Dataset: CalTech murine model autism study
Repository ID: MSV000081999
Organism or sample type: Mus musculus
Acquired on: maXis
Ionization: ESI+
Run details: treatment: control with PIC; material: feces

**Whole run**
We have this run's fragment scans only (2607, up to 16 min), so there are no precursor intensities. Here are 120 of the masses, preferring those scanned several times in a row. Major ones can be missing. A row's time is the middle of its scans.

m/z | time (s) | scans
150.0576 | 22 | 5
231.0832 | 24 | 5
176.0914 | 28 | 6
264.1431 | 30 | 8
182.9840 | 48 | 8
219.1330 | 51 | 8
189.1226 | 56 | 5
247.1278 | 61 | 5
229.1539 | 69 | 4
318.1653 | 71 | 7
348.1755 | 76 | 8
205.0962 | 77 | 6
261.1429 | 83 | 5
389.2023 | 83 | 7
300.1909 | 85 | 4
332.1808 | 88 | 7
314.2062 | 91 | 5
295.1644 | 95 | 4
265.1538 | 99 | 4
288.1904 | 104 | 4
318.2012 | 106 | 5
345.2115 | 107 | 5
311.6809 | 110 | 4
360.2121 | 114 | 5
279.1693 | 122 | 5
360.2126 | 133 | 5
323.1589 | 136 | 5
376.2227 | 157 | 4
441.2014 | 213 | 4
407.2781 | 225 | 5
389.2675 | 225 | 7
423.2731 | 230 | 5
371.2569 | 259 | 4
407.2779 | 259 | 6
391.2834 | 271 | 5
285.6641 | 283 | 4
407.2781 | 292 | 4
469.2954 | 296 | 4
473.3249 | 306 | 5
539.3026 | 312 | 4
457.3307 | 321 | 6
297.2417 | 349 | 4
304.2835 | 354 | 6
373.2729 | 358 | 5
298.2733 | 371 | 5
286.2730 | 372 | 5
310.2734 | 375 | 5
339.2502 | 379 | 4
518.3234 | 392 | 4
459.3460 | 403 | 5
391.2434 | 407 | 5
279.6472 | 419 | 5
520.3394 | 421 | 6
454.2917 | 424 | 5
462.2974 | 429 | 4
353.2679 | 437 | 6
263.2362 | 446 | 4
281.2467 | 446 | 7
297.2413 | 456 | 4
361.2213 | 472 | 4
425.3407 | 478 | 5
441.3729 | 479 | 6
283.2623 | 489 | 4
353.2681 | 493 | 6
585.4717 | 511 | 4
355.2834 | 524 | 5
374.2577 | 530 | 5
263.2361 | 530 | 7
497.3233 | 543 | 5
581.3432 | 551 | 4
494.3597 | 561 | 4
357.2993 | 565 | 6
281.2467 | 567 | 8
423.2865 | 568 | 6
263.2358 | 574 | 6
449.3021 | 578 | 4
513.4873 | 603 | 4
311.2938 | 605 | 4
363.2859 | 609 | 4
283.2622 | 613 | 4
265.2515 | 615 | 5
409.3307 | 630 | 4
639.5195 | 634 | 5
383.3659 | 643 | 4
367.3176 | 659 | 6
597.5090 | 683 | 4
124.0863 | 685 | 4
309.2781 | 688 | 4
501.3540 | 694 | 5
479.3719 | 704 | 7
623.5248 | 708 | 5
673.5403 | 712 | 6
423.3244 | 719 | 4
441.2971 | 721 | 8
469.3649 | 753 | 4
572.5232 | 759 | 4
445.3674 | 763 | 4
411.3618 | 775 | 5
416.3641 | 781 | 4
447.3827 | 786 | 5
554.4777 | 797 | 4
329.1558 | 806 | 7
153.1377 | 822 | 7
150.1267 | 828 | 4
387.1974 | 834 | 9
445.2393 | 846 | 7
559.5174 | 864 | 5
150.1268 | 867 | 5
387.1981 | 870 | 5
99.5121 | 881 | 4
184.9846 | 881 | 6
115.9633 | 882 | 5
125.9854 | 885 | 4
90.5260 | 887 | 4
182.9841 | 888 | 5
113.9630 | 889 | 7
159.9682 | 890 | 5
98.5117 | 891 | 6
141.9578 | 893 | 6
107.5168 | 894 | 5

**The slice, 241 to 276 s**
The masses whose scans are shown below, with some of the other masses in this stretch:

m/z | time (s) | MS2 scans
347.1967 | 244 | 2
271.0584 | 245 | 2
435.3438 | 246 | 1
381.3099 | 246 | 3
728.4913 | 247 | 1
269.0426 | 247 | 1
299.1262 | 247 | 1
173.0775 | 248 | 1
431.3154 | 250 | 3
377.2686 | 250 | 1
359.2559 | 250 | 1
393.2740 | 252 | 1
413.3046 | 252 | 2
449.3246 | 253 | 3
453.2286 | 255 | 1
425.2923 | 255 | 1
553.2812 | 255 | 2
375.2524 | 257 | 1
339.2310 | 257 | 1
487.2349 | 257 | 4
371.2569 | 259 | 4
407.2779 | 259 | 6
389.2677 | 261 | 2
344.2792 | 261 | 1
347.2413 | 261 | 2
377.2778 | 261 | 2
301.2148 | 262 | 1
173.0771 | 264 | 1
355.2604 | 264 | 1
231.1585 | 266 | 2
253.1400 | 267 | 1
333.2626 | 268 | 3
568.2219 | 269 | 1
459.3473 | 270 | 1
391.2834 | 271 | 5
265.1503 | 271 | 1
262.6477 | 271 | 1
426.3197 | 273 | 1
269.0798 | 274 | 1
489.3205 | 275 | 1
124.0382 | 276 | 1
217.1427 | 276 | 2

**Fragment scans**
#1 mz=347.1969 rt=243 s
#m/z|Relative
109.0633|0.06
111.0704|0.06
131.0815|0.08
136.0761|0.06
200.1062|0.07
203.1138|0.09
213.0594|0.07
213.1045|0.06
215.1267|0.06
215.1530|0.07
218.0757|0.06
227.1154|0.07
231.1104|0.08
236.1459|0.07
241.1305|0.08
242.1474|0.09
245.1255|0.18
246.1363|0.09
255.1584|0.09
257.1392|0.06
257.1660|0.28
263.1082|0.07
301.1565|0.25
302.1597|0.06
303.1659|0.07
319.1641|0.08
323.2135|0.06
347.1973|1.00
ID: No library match. No confident formula. Precursor loses C2H4 to 319.1641.

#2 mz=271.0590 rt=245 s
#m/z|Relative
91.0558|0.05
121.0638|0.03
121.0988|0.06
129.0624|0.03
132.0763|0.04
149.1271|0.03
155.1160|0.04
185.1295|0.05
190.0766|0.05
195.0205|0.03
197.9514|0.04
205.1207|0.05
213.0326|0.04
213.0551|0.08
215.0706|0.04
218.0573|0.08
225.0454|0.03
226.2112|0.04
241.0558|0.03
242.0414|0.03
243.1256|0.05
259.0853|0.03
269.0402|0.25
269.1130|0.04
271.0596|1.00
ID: Tentative composition C15H11O5+. A better scan would help confirm this.

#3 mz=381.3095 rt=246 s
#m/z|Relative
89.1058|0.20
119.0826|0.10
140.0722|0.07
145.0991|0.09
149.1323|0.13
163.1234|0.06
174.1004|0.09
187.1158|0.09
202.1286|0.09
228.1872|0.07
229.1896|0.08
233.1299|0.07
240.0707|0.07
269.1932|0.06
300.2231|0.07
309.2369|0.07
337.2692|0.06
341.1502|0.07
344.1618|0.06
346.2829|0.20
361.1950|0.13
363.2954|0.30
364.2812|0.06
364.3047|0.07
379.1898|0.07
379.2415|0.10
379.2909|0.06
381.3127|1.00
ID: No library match. No confident formula. Precursor loses NH3 to 364.2812. Fragments with one fitting formula: 149.1323 C11H17+.

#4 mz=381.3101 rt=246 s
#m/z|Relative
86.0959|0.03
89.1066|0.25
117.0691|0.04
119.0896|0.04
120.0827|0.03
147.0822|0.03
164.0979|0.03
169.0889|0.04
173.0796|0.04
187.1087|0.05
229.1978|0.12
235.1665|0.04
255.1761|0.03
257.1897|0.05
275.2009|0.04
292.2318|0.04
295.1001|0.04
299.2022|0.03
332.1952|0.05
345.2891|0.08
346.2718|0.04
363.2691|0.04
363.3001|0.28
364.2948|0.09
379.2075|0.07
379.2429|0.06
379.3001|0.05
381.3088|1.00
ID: Ion formula C22H41N2O3+; adduct and structure open.

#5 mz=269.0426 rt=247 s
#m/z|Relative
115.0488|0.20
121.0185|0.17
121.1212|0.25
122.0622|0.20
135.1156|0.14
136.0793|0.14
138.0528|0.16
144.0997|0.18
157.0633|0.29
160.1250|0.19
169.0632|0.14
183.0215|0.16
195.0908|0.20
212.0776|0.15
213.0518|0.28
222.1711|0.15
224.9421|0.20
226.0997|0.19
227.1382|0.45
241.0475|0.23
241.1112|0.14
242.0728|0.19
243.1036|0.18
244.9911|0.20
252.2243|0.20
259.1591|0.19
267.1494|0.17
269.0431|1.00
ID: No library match. No confident formula. Precursor loses CO to 241.0475.

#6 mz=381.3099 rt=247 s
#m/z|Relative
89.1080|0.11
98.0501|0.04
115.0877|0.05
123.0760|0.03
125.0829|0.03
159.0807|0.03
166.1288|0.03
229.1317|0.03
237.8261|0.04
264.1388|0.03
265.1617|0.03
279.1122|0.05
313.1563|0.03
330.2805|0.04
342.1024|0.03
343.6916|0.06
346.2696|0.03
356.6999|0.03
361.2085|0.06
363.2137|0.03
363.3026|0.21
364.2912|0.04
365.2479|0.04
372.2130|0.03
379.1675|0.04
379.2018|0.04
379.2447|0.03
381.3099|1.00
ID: Ion formula C22H41N2O3+; adduct and structure open. A better scan would help confirm this.

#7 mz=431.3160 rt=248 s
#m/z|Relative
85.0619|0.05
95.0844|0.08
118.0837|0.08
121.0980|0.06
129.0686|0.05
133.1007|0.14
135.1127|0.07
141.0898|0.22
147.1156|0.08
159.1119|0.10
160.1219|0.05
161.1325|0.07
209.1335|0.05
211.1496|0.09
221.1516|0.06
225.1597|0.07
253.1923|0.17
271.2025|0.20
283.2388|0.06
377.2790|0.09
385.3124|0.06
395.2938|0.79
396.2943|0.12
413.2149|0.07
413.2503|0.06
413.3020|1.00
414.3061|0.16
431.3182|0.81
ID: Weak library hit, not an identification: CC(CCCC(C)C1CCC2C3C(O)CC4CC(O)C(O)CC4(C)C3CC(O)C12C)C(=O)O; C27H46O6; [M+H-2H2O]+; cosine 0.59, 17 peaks. No confident formula. Precursor loses 2 H2O to 395.2938. Fragments with one fitting formula: 159.1119 C7H15N2O2+, 147.1156 C11H15+, 133.1007 C10H13+, 129.0686 C10H9+, 95.0844 C7H11+.

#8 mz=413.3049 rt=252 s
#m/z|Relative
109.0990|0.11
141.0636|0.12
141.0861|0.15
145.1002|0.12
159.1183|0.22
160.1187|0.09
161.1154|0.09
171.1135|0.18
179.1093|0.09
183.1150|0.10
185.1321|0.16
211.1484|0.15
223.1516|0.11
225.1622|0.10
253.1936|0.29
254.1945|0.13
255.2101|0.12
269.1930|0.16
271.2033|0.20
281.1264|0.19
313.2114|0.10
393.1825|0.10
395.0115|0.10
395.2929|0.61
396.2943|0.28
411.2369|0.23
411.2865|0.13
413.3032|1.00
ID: Tentative composition C27H41O3+.

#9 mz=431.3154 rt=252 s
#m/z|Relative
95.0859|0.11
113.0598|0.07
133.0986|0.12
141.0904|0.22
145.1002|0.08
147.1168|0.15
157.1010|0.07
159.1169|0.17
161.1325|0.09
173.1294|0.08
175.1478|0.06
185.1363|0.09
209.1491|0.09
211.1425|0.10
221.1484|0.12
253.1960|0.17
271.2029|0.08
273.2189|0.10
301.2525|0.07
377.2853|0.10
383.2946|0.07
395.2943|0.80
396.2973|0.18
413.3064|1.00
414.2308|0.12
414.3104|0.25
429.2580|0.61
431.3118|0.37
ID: Ion formula C27H43O4+; adduct and structure open.

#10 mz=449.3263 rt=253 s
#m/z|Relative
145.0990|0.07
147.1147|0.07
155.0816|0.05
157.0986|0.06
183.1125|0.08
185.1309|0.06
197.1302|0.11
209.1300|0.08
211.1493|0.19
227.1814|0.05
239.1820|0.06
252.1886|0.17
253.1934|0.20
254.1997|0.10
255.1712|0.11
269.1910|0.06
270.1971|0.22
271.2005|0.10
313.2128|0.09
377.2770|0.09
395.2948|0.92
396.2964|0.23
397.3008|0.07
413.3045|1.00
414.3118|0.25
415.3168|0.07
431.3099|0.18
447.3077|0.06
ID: Ion formula C27H45O5+; adduct and structure open. A better scan would help confirm this.

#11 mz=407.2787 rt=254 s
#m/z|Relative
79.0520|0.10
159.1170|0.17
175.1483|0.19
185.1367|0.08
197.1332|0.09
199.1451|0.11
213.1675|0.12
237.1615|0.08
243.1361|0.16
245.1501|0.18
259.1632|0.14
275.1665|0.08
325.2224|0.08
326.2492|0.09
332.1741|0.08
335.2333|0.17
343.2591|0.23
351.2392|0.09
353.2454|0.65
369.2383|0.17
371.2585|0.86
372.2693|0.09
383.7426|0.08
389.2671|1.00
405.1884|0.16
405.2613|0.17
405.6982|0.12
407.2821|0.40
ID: Tentative composition C24H39O5+.

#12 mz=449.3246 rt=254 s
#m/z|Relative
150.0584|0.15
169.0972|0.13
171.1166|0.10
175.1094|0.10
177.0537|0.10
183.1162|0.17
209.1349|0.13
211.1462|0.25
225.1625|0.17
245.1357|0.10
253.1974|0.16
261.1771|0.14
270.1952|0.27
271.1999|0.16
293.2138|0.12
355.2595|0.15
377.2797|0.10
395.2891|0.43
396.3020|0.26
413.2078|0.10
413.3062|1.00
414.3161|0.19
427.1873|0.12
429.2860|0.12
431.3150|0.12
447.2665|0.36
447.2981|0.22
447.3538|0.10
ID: Ion formula C27H45O5+; adduct and structure open.

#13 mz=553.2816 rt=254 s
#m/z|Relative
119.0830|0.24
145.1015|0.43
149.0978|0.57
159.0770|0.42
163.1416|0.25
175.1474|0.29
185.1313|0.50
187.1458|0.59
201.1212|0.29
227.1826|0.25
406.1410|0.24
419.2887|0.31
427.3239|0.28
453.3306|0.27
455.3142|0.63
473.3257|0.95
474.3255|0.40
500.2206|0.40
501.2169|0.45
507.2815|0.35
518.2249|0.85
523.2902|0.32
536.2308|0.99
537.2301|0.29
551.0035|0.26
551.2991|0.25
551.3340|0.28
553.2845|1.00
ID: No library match. No confident formula. Precursor loses SO3 to 473.3257.

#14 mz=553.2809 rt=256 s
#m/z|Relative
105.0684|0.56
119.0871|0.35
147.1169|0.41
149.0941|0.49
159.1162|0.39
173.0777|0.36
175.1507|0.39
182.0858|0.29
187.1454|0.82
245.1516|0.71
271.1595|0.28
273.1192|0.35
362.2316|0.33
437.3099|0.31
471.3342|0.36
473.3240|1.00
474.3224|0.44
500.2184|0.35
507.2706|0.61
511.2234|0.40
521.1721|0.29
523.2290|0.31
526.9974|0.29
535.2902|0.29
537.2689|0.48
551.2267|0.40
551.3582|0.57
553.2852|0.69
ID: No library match. No confident formula. Precursor loses SO3 to 473.3240. Fragments with one fitting formula: 159.1162 C12H15+.

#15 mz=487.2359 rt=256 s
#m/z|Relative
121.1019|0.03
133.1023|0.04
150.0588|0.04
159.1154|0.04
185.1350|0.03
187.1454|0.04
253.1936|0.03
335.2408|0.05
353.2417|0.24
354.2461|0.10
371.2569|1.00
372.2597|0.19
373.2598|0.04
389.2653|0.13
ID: Tentative composition C24H39O8S+. A better scan would help confirm this. Some main peaks are unassigned, so the spectrum may be mixed.

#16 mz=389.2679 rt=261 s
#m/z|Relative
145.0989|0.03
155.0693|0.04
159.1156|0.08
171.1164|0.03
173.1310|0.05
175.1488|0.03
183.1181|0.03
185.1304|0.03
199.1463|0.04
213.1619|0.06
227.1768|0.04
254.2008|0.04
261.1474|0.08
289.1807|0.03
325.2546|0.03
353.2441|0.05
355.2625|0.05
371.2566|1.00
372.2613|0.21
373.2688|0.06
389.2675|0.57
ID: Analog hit: cholic acid | CC(CCC(=O)O)C1CCC2C3C(O)CC4CC(O)CCC4(C)C3CC(O)C12C | [M+H-2H2O]+ | delta +15.9949 | +O. That gives C24H37O4+. Treat the relationship as a lead only.
Peak formulas, by exact mass:
- 389.2675 C24H37O4+ precursor
- 371.2566 C24H35O3+
- 353.2441 C24H33O2+
- 261.1474 C16H21O3+
- 213.1619 C16H21+
- 199.1463 C15H19+
- 173.1310 C13H17+
- 171.1164 C13H15+
- 159.1156 C12H15+

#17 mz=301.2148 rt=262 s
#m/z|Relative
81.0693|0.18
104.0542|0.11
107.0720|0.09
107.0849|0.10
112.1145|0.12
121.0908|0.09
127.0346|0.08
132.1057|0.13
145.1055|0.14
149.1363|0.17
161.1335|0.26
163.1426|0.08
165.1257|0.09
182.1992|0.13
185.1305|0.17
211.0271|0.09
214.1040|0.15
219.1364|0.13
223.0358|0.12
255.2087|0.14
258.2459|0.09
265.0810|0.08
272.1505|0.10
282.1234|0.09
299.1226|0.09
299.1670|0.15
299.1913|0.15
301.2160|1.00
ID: Tentative composition C20H29O2+.

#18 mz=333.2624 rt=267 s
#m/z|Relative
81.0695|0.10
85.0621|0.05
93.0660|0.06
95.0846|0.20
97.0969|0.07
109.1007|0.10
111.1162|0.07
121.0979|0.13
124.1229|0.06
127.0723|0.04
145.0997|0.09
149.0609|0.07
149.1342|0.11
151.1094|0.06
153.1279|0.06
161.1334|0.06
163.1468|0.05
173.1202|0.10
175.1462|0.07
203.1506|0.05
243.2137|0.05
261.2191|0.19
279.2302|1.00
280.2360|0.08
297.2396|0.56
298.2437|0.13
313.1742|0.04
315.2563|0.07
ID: Likely formula C18H36O5 ([M+H]+, ion C18H37O5+). Estimated probability 0.95.
Peak formulas, by exact mass:
- 297.2396 C18H33O3+
- 279.2302 C18H31O2+
- 261.2191 C18H29O+
- 163.1468 C12H19+
- 145.0997 C11H13+
- 111.1162 C8H15+
- 109.1007 C8H13+
- 95.0846 C7H11+
- 81.0695 C6H9+

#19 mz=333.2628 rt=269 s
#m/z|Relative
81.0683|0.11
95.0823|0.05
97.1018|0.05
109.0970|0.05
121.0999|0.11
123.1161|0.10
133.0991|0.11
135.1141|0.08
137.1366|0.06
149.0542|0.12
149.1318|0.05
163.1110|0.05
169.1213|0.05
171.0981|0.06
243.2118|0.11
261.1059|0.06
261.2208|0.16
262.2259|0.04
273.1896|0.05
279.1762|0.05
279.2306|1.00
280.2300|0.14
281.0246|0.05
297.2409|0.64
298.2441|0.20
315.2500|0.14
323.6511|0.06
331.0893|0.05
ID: Likely formula C18H36O5 ([M+H]+, ion C18H37O5+). Estimated probability 0.95.
Peak formulas, by exact mass:
- 315.2500 C18H35O4+
- 297.2409 C18H33O3+
- 279.2306 C18H31O2+
- 261.2208 C18H29O+
- 169.1213 C10H17O2+
- 163.1110 C11H15O+
- 149.1318 C11H17+
- 123.1161 C9H15+
- 121.0999 C9H13+

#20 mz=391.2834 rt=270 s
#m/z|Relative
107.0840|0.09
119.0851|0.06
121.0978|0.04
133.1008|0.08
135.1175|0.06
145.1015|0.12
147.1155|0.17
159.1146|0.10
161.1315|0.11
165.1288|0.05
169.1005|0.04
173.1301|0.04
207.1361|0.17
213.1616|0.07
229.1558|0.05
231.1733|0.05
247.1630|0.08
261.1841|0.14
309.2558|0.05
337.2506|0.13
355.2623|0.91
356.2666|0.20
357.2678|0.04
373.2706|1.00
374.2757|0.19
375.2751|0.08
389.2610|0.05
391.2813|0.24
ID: Ion formula C24H39O4+; adduct and structure open. Estimated probability 1.00.
Peak formulas, by exact mass:
- 391.2813 C24H39O4+ precursor
- 373.2706 C24H37O3+
- 355.2623 C24H35O2+
- 337.2506 C24H33O+
- 309.2558 C23H33+
- 261.1841 C17H25O2+
- 231.1733 C16H23O+
- 207.1361 C13H19O2+
- 169.1005 C13H13+
- 161.1315 C12H17+
- 147.1155 C11H15+
- 133.1008 C10H13+
- 119.0851 C9H11+
- 107.0840 C8H11+

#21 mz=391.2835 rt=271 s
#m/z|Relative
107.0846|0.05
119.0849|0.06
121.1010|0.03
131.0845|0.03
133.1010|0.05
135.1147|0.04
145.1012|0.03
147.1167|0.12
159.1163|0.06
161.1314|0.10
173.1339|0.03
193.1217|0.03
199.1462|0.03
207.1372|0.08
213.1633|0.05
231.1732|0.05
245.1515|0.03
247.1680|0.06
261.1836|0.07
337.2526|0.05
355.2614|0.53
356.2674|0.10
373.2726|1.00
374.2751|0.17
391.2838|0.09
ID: Ion formula C24H39O4+; adduct and structure open. Estimated probability 1.00.
Peak formulas, by exact mass:
- 391.2838 C24H39O4+ precursor
- 373.2726 C24H37O3+
- 355.2614 C24H35O2+
- 261.1836 C17H25O2+
- 247.1680 C16H23O2+
- 231.1732 C16H23O+
- 213.1633 C16H21+
- 207.1372 C13H19O2+
- 161.1314 C12H17+
- 159.1163 C12H15+
- 147.1167 C11H15+
- 133.1010 C10H13+
- 119.0849 C9H11+
- 107.0846 C8H11+

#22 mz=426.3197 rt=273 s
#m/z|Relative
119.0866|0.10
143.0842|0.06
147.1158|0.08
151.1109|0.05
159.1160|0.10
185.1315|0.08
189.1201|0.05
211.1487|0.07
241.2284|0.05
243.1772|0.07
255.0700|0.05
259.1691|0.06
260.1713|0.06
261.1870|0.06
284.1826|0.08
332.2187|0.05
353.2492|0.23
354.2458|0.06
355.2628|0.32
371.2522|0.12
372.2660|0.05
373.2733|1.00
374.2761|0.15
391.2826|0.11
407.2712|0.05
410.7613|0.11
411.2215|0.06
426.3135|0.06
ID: Likely formula C24H40O5 ([M+NH4]+, ion C24H44NO5+). Estimated probability 0.90.
Peak formulas, by exact mass:
- 391.2826 C24H39O4+
- 373.2733 C24H37O3+
- 355.2628 C24H35O2+
- 185.1315 C14H17+
- 159.1160 C12H15+
- 151.1109 C10H15O+
- 147.1158 C11H15+
- 143.0842 C11H11+
Structure candidates for C24H40O5 [M+NH4]+, most likely first:
- Muricholic acid, CC(CCC(=O)O)C1CCC2C3C(O)C(O)C4CC(O)CCC4(C)C3CCC12C 0.26
- cholic acid, CC(CCC(=O)O)C1CCC2C3C(O)CC4CC(O)CCC4(C)C3CC(O)C12C 0.05
- 1,3,12-Trihydroxycholan-24-oic acid, CC(CCC(=O)O)C1CCC2C3CCC4CC(O)CC(O)C4(C)C3CC(O)C12C 0.04
- 3a,4b,7a-trihydroxy-5b-cholanoic acid, CC(CCC(=O)O)C1CCC2C3C(O)CC4C(O)C(O)CCC4(C)C3CCC12C 0.03
- none of these 0.62

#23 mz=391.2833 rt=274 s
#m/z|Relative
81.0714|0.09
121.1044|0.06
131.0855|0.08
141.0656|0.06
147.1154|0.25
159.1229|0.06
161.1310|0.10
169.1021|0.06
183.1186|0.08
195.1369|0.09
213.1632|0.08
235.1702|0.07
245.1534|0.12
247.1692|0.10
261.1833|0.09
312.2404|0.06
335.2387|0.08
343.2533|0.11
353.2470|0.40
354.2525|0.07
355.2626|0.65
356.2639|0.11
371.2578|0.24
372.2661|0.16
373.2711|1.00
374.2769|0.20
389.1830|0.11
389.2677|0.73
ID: Comes out with scan 22, and the two masses fit one molecule, C24H40O5, as [M+NH4]+ there and [M+H-H2O]+ here. So this ion is probably C24H39O4+.
Peak formulas, by exact mass:
- 373.2711 C24H37O3+
- 355.2626 C24H35O2+
- 261.1833 C17H25O2+
- 247.1692 C16H23O2+
- 245.1534 C16H21O2+
- 213.1632 C16H21+
- 195.1369 C12H19O2+
- 161.1310 C12H17+
- 147.1154 C11H15+
- 131.0855 C10H11+

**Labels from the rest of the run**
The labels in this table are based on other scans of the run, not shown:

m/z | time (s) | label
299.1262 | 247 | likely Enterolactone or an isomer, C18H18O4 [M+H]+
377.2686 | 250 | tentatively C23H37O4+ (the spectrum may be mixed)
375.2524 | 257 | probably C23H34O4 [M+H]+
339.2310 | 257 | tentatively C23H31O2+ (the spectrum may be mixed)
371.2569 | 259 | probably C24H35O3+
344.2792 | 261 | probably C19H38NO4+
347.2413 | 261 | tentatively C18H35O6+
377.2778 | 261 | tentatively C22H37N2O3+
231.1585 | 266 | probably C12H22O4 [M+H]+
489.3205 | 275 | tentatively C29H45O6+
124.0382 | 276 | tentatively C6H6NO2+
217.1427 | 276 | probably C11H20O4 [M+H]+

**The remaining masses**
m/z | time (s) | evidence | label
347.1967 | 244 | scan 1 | unlabelled
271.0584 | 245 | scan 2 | tentatively C15H11O5+
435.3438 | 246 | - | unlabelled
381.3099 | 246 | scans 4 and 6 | probably C22H41N2O3+
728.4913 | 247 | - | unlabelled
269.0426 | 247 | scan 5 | unlabelled
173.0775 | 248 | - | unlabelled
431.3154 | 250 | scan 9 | probably C27H43O4+
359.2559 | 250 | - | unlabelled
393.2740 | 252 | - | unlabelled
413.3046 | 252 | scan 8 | tentatively C27H41O3+
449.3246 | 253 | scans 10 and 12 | probably C27H45O5+
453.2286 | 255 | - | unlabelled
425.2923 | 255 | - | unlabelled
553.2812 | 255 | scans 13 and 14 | unlabelled
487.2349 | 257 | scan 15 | tentatively C24H39O8S+ (the spectrum may be mixed)
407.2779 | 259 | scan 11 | tentatively C24H39O5+
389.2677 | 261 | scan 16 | C24H37O4+
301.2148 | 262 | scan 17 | tentatively C20H29O2+
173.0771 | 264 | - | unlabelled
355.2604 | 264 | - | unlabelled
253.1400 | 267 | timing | probably [M+Na]+ of the molecule that gives 231.1585 (C12H22O4)
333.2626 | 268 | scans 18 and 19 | probably C18H36O5 [M+H]+
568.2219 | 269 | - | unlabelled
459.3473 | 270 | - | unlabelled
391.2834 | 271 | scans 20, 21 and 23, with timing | probably [M+H-H2O]+ of the molecule that gives 426.3197 (C24H40O5)
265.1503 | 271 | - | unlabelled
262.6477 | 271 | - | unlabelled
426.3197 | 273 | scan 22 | probably C24H40O5 [M+NH4]+
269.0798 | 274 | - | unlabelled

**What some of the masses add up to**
- At 266 s, 2 masses probably come from one molecule, C12H22O4: 231.1585 [M+H]+ and 253.1400 [M+Na]+.
- At 273 s, 2 masses probably come from one molecule, C24H40O5: 426.3197 [M+NH4]+ and 391.2834 [M+H-H2O]+.